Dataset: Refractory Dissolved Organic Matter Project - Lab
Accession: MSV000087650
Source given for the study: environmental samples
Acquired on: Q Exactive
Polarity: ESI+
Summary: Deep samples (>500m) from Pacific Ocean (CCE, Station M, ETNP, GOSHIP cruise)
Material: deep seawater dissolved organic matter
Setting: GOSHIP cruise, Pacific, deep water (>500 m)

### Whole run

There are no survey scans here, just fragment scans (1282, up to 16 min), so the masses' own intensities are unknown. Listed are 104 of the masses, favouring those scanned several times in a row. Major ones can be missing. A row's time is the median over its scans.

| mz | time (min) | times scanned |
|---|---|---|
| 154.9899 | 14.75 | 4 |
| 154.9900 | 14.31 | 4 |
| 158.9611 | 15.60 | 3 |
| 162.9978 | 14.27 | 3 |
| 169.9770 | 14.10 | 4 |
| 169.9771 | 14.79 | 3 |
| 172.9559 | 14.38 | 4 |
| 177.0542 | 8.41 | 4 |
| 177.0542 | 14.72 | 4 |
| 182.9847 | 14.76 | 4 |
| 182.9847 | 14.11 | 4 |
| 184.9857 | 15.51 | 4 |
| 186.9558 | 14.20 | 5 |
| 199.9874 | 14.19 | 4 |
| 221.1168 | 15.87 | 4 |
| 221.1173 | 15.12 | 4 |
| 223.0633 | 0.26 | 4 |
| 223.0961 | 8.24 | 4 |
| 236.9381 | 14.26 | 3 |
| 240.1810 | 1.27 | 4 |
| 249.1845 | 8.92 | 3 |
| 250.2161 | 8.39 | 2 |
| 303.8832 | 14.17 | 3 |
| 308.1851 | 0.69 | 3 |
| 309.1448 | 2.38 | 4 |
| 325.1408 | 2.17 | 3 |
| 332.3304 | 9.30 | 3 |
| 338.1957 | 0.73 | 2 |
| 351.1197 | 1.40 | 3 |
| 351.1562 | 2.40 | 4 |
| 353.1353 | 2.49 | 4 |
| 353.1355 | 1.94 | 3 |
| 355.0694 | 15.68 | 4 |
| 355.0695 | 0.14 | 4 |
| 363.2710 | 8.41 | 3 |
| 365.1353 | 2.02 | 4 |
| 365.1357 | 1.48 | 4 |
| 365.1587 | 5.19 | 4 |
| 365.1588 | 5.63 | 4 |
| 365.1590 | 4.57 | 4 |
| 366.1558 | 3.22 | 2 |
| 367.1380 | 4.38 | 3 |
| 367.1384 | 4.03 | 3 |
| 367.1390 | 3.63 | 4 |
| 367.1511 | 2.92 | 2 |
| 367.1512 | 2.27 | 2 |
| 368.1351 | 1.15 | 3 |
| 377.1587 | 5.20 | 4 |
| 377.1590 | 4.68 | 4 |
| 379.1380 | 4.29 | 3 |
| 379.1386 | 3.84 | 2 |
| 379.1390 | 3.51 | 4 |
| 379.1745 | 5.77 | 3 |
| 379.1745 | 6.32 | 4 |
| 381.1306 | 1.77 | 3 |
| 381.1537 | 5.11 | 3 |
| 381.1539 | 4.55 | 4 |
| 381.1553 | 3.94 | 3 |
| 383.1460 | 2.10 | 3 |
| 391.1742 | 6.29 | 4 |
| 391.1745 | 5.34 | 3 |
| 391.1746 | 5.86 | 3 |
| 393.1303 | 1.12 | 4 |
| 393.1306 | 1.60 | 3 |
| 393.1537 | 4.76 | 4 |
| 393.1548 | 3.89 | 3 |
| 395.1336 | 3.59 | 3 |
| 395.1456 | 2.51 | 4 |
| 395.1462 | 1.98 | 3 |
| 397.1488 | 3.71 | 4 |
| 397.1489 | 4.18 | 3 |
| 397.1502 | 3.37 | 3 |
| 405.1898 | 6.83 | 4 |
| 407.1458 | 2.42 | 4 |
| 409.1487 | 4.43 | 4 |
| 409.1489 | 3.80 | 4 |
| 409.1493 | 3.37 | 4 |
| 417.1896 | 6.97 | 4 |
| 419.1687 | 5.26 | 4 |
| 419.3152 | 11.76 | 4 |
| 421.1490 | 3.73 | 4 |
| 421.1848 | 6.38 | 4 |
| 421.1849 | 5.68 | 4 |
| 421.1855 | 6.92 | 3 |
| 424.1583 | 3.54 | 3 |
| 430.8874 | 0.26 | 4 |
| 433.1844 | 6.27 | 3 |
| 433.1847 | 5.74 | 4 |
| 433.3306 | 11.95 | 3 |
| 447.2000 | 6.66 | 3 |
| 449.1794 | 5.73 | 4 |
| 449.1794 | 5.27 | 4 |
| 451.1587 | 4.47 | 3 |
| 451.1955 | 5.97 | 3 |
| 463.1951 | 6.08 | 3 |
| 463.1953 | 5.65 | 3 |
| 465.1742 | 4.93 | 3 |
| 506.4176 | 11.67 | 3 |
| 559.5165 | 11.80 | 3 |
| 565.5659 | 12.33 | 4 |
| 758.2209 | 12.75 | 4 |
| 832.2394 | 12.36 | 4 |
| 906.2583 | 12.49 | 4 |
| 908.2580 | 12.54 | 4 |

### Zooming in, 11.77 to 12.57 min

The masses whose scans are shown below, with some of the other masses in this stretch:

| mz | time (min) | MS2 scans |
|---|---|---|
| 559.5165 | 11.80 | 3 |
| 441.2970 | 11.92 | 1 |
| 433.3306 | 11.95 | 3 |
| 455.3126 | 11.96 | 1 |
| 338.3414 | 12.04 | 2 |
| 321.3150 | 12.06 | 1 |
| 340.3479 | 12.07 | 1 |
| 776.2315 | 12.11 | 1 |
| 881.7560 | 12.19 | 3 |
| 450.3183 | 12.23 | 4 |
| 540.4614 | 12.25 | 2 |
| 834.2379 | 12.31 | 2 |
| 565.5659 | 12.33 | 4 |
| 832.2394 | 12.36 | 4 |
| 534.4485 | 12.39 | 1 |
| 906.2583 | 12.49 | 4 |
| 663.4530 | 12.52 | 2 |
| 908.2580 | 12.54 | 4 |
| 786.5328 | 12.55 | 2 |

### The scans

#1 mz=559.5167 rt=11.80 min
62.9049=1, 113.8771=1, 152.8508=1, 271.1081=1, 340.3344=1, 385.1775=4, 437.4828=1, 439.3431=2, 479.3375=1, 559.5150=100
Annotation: The ion is C34H68N2NaO2+. Another ion of the same compound would help confirm this.

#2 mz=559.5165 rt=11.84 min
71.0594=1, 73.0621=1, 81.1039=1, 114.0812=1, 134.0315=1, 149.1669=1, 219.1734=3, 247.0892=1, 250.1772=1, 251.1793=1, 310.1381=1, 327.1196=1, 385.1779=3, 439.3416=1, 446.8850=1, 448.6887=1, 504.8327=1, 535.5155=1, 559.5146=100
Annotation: The ion is C34H68N2NaO2+. Another ion of the same compound would help confirm this.

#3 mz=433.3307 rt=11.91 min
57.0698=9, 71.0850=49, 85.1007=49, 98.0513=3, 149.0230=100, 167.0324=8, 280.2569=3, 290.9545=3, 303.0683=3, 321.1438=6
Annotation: C27H45O4+; most likely C27H44O4 as [M+H]+. No structure assigned. Class: Benzene and substituted derivatives.
Candidates for C27H44O4 [M+H]+, with the chance of each:
CC(C)CCCCCCCOC(=O)c1ccccc1C(=O)OCCCCCCC(C)C: 14%
2-O-decyl 1-O-nonyl benzene-1,2-dicarboxylate, CCCCCCCCCCOC(=O)c1ccccc1C(=O)OCCCCCCCCC: 9%
none of these: 77%

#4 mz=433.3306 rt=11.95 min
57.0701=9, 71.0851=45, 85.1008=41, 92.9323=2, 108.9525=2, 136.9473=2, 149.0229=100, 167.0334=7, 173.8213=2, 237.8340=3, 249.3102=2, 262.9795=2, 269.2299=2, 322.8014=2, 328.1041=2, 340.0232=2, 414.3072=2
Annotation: C27H45O4+; most likely C27H44O4 as [M+H]+. No structure assigned. Class: Benzene and substituted derivatives.
Candidates for C27H44O4 [M+H]+, with the chance of each:
CC(C)CCCCCCCOC(=O)c1ccccc1C(=O)OCCCCCCC(C)C: 14%
2-O-decyl 1-O-nonyl benzene-1,2-dicarboxylate, CCCCCCCCCCOC(=O)c1ccccc1C(=O)OCCCCCCCCC: 9%
none of these: 77%

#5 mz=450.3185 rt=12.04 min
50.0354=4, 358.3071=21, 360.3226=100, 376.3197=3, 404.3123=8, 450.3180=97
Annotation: Ranked ion formulas (unconfirmed): C24H45NNaO5+, score 0.16.

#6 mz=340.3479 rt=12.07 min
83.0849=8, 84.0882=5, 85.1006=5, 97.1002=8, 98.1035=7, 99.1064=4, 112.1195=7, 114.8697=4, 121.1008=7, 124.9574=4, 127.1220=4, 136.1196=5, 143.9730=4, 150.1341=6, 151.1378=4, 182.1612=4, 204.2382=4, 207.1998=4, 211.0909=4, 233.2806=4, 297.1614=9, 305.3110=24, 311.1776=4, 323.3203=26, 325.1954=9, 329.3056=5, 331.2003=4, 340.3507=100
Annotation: Precursor loses NH3 to 323.3203, H2O + NH3 to 305.3110. The ion is C22H44NO+. What was isolated is the M+2 isotope of that ion.

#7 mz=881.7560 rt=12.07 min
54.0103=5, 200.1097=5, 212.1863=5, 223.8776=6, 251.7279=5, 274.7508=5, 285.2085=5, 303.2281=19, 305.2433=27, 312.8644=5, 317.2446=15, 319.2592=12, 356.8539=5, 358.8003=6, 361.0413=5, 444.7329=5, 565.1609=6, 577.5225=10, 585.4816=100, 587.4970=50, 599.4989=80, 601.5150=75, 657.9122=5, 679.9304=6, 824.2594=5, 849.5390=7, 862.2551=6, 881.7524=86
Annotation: Best ion formula, uncertain: C55H102NaO6+.

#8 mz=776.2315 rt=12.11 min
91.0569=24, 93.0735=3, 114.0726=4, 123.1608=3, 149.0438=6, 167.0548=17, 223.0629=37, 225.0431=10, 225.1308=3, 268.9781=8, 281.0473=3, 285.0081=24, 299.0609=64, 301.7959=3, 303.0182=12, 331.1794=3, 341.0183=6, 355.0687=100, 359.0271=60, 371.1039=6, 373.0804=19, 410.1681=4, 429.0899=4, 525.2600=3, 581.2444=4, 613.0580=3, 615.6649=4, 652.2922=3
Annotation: Likely siloxane background ion.

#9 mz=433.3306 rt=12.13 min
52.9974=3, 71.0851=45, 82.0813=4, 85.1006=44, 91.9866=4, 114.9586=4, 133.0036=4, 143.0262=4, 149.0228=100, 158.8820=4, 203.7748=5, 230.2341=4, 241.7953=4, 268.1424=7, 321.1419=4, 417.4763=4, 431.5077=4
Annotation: C27H45O4+; most likely C27H44O4 as [M+H]+. No structure assigned. Class: Benzene and substituted derivatives. This scan alone may not settle the call.

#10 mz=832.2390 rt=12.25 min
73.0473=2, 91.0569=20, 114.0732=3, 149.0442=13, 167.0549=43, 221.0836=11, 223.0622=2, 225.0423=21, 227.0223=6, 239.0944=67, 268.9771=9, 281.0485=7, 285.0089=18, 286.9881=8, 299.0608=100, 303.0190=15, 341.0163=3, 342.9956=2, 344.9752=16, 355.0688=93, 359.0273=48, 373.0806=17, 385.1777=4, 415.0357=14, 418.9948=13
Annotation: Likely siloxane background ion.

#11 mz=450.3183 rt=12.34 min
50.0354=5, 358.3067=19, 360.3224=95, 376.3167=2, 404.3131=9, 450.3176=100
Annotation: Ranked ion formulas (unconfirmed): C24H45NNaO5+, score 0.22.

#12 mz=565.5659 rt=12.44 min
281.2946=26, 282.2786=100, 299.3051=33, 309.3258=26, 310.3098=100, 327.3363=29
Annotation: [M+H]+ of C36H72N2O2; probably N-[2-(hexadecanoylamino)ethyl]octadecanamide, CCCCCCCCCCCCCCCCCC(=O)NCCNC(=O)CCCCCCCCCCCCCCC or a near isomer. Class: Fatty Acyls.

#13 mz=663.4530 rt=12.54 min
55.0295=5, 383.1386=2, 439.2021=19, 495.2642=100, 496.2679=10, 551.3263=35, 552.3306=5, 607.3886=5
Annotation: Likely Tris(2,4-di-tert-butylphenyl)phosphate, CC(C)(C)c1ccc(OP(=O)(Oc2ccc(C(C)(C)C)cc2C(C)(C)C)Oc2ccc(C(C)(C)C)cc2C(C)(C)C)c(C(C)(C)C)c1 (C42H63O4P, [M+H]+). Class: Organic phosphoric acids and derivatives.
Candidates for C42H63O4P [M+H]+, with the chance of each:
Tris(2,4-di-tert-butylphenyl)phosphate, CC(C)(C)c1ccc(OP(=O)(Oc2ccc(C(C)(C)C)cc2C(C)(C)C)Oc2ccc(C(C)(C)C)cc2C(C)(C)C)c(C(C)(C)C)c1: 83%
none of these: 17%

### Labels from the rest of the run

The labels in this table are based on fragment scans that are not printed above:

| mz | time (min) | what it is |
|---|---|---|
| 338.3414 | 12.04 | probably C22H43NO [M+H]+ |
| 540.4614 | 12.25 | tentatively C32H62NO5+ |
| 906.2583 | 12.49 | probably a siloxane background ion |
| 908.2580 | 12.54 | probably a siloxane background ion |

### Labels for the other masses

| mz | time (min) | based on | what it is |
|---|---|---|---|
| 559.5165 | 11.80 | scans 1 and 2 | probably C34H68N2NaO2+ |
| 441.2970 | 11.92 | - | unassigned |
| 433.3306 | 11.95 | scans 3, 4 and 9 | probably C27H44O4 [M+H]+ |
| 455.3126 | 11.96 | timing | probably [M+Na]+ of the molecule that gives 433.3306 (C27H44O4) |
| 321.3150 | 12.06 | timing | probably [M+H-NH3]+ of the molecule that gives 338.3414 (C22H43NO) |
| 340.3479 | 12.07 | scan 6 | perhaps an isotope peak of C22H44NO+ |
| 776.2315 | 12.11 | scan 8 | probably a siloxane background ion |
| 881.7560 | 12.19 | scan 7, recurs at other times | tentatively C55H102NaO6+ (perhaps background, or a peak's tail) |
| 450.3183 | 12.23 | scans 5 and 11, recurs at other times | unassigned (perhaps background, or a peak's tail) |
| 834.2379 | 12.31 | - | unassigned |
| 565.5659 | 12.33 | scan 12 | likely N-[2-(hexadecanoylamino)ethyl]octadecanamide or an isomer, C36H72N2O2 [M+H]+, usually a lab contaminant |
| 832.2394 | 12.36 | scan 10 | probably a siloxane background ion |
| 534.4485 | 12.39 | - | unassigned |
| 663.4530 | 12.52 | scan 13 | likely Tris(2,4-di-tert-butylphenyl)phosphate, C42H63O4P [M+H]+, usually a lab contaminant |
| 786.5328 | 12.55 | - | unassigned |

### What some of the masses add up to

- At 11.95 min, 2 masses probably come from one molecule, C27H44O4: 433.3306 [M+H]+ and 455.3126 [M+Na]+.
- At 12.04 min, 2 masses probably come from one molecule, C22H43NO: 338.3414 [M+H]+ and 321.3150 [M+H-NH3]+.